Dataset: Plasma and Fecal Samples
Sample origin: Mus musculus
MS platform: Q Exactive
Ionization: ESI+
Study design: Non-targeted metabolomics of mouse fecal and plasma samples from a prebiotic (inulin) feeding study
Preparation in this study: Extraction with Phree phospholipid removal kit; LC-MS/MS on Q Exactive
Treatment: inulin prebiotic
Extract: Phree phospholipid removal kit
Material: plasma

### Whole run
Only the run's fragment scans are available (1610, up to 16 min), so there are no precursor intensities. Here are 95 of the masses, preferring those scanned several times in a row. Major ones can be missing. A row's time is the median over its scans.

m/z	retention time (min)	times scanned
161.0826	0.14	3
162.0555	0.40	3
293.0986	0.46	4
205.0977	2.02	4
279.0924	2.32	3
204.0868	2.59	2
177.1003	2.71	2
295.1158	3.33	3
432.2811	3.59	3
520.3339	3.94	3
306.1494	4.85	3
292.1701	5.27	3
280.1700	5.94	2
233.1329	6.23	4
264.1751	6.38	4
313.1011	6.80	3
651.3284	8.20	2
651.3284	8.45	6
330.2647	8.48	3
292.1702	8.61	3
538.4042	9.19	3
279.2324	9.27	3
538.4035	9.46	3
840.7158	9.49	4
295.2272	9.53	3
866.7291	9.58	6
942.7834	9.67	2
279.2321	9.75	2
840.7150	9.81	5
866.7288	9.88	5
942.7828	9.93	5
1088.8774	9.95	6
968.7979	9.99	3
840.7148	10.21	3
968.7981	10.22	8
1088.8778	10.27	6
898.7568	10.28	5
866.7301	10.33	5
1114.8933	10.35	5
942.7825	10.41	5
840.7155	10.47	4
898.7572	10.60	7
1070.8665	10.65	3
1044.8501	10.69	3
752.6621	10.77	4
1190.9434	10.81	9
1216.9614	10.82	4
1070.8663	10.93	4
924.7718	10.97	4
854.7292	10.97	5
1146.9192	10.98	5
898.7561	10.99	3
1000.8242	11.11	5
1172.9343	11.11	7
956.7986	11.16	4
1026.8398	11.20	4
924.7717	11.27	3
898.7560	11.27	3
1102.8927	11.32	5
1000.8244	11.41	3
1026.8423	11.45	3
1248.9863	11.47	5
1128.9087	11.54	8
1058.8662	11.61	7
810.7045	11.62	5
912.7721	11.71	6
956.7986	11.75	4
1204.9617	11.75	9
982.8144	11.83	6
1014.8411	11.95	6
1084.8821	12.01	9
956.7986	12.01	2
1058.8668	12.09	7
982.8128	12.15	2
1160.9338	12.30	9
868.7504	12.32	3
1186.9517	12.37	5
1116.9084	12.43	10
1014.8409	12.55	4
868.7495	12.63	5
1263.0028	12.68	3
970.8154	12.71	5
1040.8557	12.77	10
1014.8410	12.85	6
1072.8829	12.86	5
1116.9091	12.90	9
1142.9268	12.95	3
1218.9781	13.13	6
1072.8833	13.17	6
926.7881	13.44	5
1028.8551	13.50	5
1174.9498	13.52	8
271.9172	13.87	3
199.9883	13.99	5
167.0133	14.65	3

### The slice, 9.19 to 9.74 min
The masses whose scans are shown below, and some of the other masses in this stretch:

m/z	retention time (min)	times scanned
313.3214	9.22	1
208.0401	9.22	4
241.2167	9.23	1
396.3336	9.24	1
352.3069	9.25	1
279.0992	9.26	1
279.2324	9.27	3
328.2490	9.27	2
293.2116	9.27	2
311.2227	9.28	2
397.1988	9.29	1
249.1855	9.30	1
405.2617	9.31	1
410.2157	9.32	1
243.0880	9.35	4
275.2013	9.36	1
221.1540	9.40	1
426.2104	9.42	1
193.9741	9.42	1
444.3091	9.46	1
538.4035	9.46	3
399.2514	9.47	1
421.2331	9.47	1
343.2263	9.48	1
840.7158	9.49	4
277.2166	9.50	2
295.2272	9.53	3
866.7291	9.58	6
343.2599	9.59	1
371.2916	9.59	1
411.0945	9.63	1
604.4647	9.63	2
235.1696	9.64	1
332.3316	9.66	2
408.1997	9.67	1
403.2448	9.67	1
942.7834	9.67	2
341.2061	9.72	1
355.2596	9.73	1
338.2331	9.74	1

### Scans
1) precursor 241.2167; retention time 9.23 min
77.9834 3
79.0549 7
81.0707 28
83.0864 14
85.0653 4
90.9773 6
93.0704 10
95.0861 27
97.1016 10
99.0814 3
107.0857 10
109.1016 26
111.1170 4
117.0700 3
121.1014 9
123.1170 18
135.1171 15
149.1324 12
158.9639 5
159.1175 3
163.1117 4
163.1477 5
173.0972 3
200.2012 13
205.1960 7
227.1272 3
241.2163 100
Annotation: Ion C15H29O2+, likely [M+H]+ of C15H28O2; structure open. Estimated probability 0.87.
Peaks:
  79.0549 C6H7+
  81.0707 C6H9+
  83.0864 C6H11+
  85.0653 C5H9O+
  93.0704 C7H9+
  95.0861 C7H11+
  97.1016 C7H13+
  99.0814 C6H11O+
  107.0857 C8H11+
  109.1016 C8H13+
  111.1170 C8H15+
  121.1014 C9H13+
  123.1170 C9H15+
  163.1477 C12H19+
  205.1960 C15H25+
  241.2163 precursor

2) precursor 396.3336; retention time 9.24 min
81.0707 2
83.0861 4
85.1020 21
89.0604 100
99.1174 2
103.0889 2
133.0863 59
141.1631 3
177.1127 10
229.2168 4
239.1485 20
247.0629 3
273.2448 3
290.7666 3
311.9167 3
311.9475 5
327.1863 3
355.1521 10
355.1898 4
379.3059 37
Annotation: Ion C20H46NO6+, likely [M+NH4]+ of C20H42O6; structure open. Estimated probability 0.95.
Structure candidates for C20H42O6 [M+NH4]+, most likely first:
  2-[2-[2-[2-(2-decoxyethoxy)ethoxy]ethoxy]ethoxy]ethanol, CCCCCCCCCCOCCOCCOCCOCCOCCO, p=52%
  CCCCC(C)CCCCOCCOCCOCCOCCOCCO, p=6%
  CCCCCCC(C)CCOCCOCCOCCOCCOCCO, p=5%
  CC(C)CCCCCCCOCCOCCOCCOCCOCCO, p=4%
  CCCCCC(C)CCCOCCOCCOCCOCCOCCO, p=4%
  none of these, p=29%
Peaks:
  85.1020 C6H13+
  89.0604 C4H9O2+
  133.0863 C6H13O3+
  177.1127 C8H17O4+
  379.3059 C20H43O6+

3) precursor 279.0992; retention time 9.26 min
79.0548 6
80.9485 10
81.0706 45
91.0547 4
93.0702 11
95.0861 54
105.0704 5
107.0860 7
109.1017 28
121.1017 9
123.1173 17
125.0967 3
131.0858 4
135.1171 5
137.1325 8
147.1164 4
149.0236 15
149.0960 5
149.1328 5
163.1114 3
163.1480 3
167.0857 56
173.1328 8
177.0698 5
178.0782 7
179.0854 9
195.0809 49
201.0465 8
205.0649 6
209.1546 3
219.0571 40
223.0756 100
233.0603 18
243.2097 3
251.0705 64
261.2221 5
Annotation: Low-mass fragments fit 137.1325 C10H17+, 123.1173 C9H15+, 121.1017 C9H13+, 109.1017 C8H13+, 107.0860 C8H11+, 95.0861 C7H11+, 93.0702 C7H9+, 81.0706 C6H9+, 79.0548 C6H7+.

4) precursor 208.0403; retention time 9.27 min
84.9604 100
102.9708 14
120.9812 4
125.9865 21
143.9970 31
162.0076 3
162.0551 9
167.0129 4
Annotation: Reads as calcium adduct ion (CaC7H10N3O2+). Estimated probability 0.80.

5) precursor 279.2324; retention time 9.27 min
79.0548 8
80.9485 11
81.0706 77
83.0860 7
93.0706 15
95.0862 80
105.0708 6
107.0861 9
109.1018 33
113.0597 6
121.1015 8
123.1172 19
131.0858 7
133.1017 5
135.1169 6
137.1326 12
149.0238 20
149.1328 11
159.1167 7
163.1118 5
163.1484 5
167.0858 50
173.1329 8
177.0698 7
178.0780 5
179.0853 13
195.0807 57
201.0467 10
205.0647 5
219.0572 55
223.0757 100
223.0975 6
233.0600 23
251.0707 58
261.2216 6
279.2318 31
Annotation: The ion is C18H31O2+. This scan alone may not settle the call.

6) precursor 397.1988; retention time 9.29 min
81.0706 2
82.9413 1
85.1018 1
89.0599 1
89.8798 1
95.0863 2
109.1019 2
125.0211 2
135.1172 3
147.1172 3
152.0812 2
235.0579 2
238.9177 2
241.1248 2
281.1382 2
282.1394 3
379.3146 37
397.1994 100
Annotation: Low-mass fragments fit 147.1172 C11H15+, 135.1172 C10H15+, 95.0863 C7H11+, 81.0706 C6H9+.

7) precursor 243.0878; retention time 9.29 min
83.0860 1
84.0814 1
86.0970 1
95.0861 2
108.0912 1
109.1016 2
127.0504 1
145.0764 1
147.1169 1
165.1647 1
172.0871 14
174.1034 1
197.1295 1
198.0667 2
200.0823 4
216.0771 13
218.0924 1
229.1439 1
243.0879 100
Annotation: [M+H]+ of C12H10N4O2, probably lumichrome, Cc1cc2nc3[nH]c(=O)[nH]c(=O)c3nc2cc1C. Estimated probability 0.76.
Structure candidates for C12H10N4O2 [M+H]+, most likely first:
  lumichrome, Cc1cc2nc3[nH]c(=O)[nH]c(=O)c3nc2cc1C, p=76%
  none of these, p=24%
Peaks:
  127.0504 C5H7N2O2+
  145.0764 C9H9N2+
  172.0871 C10H10N3+
  198.0667 C11H8N3O+
  200.0823 C11H10N3O+
  216.0771 C11H10N3O2+
  243.0879 precursor

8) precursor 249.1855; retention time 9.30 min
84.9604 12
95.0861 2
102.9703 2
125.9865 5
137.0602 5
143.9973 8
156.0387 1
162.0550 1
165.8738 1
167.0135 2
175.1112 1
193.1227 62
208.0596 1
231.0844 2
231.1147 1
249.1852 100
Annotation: The ion is C16H25O2+. This scan alone may not settle the call. Estimated probability 0.98.
Structure candidates for C16H24O2 [M+H]+, most likely first:
  CC1(C)CCCC2(C)C3CC(=O)OCC3=CCC12, p=18%
  CC1(C)CCCC2(C)C1=CCC1(C)OC(=O)CC12, p=14%
  CC1(C)CCCC23CC24CC(=O)OC4(C)CCC13, p=4%
  C=C1C2CCC(CC(=O)O)C23CCC(C3)C1(C)C, p=3%
  none of these, p=61%
Peaks:
  137.0602 C8H9O2+
  193.1227 C12H17O2+
  249.1852 precursor

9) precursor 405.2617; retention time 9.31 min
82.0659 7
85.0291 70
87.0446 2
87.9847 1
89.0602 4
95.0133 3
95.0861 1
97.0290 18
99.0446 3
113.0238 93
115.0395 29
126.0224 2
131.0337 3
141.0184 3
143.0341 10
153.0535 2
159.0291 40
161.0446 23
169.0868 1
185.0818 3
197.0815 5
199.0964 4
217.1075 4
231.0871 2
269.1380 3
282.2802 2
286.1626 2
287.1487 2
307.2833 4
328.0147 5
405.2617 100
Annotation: Low-mass fragments fit 115.0395 C5H7O3+, 113.0238 C5H5O3+, 97.0290 C5H5O2+, 85.0291 C4H5O2+, 82.0659 C5H8N+. Tentative formulas, best first: C22H38NaO5+, score 0.11.

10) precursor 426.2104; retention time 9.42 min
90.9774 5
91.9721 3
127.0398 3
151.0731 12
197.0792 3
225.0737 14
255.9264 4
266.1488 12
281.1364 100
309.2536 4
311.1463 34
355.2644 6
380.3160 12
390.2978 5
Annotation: Tentative formulas, best first: C19H33NNaO8+, score 0.40.

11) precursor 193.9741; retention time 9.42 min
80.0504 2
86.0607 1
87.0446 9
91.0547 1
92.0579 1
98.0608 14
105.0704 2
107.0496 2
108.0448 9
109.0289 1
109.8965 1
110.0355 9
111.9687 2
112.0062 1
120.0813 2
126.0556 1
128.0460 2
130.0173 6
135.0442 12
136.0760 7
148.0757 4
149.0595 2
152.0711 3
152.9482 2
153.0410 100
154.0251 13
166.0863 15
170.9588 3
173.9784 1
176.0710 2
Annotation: Unassigned.

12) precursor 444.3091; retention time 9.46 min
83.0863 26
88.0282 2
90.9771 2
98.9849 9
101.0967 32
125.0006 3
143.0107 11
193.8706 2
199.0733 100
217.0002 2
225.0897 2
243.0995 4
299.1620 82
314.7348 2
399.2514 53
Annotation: Ion C20H47NO7P+, likely [M+NH4]+ of C20H43O7P; structure open. Estimated probability 0.84.
Structure candidates for C20H43O7P [M+NH4]+, most likely first:
  CCCCCCOCCOP(=O)(OCCOCCCC)OCCOCCCC (in silico), p=10%
  none of these, p=90%
Peaks:
  83.0863 C6H11+
  98.9849 H4O4P+
  101.0967 C6H13O+
  143.0107 C2H8O5P+
  199.0733 C6H16O5P+
  299.1620 C12H28O6P+
  399.2514 C18H40O7P+

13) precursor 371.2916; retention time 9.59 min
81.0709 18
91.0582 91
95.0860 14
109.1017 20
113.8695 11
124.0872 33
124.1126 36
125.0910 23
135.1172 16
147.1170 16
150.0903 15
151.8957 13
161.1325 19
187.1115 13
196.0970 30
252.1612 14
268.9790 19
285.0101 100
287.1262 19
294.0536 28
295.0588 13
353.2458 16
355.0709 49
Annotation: Likely siloxane background ion. Estimated probability 0.95.

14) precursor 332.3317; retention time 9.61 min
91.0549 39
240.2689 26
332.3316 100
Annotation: [M]+ of C23H42N: Benzyl-dimethyl-tetradecylammonium, CCCCCCCCCCCCCC[N+](C)(C)Cc1ccccc1, or an isomer much like it. Estimated probability 0.97.
Peaks:
  91.0549 C7H7+
  240.2689 C16H34N+
  332.3316 precursor

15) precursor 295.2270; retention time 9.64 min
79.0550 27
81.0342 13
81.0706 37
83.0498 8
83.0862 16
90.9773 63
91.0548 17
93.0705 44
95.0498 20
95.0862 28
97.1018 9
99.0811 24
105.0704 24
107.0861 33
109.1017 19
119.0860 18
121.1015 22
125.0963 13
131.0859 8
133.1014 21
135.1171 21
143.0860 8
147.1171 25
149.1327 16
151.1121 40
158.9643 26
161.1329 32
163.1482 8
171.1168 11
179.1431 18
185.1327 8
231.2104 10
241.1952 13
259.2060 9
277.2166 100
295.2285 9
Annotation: Ion C18H31O3+, likely [M+H]+ of C18H30O3; structure open. Estimated probability 0.82.
Peaks:
  79.0550 C6H7+
  81.0342 C5H5O+
  81.0706 C6H9+
  83.0498 C5H7O+
  83.0862 C6H11+
  91.0548 C7H7+
  93.0705 C7H9+
  95.0498 C6H7O+
  95.0862 C7H11+
  97.1018 C7H13+
  99.0811 C6H11O+
  105.0704 C8H9+
  107.0861 C8H11+
  109.1017 C8H13+
  119.0860 C9H11+
  121.1015 C9H13+
  125.0963 C8H13O+
  131.0859 C10H11+
  133.1014 C10H13+
  135.1171 C10H15+
  143.0860 C11H11+
  147.1171 C11H15+
  149.1327 C11H17+
  151.1121 C10H15O+
  161.1329 C12H17+
  163.1482 C12H19+
  179.1431 C12H19O+
  231.2104 C17H27+
  241.1952 C18H25+
  259.2060 C18H27O+
  277.2166 C18H29O2+
  295.2285 precursor

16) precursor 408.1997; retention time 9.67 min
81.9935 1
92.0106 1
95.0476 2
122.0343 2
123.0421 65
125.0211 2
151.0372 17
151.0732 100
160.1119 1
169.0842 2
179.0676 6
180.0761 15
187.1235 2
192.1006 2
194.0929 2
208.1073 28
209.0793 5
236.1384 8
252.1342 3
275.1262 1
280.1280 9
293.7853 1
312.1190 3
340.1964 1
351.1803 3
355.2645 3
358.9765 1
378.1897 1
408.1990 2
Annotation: Tentative formulas, best first: C19H31NNaO7+, score 0.15.

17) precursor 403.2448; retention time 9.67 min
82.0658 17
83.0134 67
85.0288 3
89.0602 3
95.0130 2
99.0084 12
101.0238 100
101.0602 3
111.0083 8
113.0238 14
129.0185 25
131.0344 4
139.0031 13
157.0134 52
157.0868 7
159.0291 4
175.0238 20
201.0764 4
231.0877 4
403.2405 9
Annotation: Low-mass fragments fit 157.0868 C8H13O3+, 129.0185 C5H5O4+, 113.0238 C5H5O3+, 111.0083 C5H3O3+, 101.0238 C4H5O3+, 99.0084 C4H3O3+, 83.0134 C4H3O2+, 82.0658 C5H8N+.

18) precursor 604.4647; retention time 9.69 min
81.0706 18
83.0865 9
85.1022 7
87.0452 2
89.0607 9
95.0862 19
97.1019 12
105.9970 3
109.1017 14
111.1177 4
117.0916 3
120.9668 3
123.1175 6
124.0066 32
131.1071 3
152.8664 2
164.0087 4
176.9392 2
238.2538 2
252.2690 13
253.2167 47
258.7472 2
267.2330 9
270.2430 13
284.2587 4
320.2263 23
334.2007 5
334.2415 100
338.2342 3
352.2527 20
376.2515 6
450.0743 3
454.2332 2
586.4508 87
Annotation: Ion C33H66NO6S+, likely [M+H]+ of C33H65NO6S; structure open. Estimated probability 0.82. Class: Fatty Acyls.
Peaks:
  81.0706 C6H9+
  83.0865 C6H11+
  85.1022 C6H13+
  95.0862 C7H11+
  97.1019 C7H13+
  109.1017 C8H13+
  111.1177 C8H15+
  123.1175 C9H15+
  124.0066 C2H6NO3S+
  252.2690 C17H34N+
  253.2167 C16H29O2+
  267.2330 C17H31O2+
  270.2430 C16H32NO2+
  320.2263 C16H34NO3S+
  334.2415 C17H36NO3S+
  352.2527 C17H38NO4S+
  376.2515 C19H38NO4S+
  586.4508 C33H64NO5S+

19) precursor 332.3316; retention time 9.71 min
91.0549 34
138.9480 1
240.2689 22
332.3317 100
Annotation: Tentatively Benzyl-dimethyl-tetradecylammonium, CCCCCCCCCCCCCC[N+](C)(C)Cc1ccccc1 or a related isomer (C23H42N, [M]+). Estimated probability 0.58. Class: Benzene and substituted derivatives.
Peaks:
  91.0549 C7H7+
  240.2689 C16H34N+
  332.3317 precursor

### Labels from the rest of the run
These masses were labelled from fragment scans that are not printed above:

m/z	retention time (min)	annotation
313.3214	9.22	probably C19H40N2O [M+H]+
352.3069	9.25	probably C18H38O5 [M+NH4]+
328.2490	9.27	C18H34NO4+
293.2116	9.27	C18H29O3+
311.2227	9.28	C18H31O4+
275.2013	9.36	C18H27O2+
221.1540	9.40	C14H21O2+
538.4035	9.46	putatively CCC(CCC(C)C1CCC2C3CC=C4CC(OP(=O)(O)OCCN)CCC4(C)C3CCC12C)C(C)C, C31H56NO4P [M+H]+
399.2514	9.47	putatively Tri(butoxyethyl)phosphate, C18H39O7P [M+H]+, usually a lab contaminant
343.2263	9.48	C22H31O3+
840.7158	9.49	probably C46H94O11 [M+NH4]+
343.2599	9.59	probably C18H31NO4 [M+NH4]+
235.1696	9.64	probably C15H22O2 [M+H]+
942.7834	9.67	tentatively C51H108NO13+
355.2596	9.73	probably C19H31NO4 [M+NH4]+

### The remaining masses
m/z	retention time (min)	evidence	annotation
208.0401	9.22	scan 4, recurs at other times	probably a calcium adduct ion (perhaps background, or a peak's tail)
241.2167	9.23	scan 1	probably C15H28O2 [M+H]+
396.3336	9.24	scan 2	probably C20H42O6 [M+NH4]+
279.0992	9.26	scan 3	no label
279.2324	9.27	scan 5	probably C18H31O2+
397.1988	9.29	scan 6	no label
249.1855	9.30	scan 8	probably C16H25O2+
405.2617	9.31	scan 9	no label
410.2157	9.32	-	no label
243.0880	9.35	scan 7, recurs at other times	likely lumichrome, C12H10N4O2 [M+H]+ (perhaps background, or a peak's tail)
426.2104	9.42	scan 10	no label
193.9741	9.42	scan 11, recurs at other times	no label (perhaps background, or a peak's tail)
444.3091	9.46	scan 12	probably C20H43O7P [M+NH4]+
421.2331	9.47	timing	probably [M+Na]+ of the molecule that gives 399.2514 (putatively Tri(butoxyethyl)phosphate), usually a lab contaminant
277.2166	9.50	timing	probably [M+H-H2O]+ of the molecule that gives 295.2272 (C18H30O3)
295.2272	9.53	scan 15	probably C18H30O3 [M+H]+
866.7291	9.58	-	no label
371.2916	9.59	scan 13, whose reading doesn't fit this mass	no label
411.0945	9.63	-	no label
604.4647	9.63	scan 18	probably C33H65NO6S [M+H]+
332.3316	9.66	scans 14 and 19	Benzyl-dimethyl-tetradecylammonium or an isomer, C23H42N [M]+, usually a lab contaminant
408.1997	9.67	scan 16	no label
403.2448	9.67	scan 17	no label
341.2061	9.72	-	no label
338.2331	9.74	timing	probably [M+H]+ of the molecule that gives 355.2596 (C19H31NO4)

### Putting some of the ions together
- At 9.47 min, 2 masses probably come from one molecule, putatively Tri(butoxyethyl)phosphate (C18H39O7P), usually a lab contaminant: 399.2514 [M+H]+ and 421.2331 [M+Na]+.
- At 9.53 min, 2 masses probably come from one molecule, C18H30O3: 295.2272 [M+H]+ and 277.2166 [M+H-H2O]+.
- At 9.73 min, 2 masses probably come from one molecule, C19H31NO4: 355.2596 [M+NH4]+ and 338.2331 [M+H]+.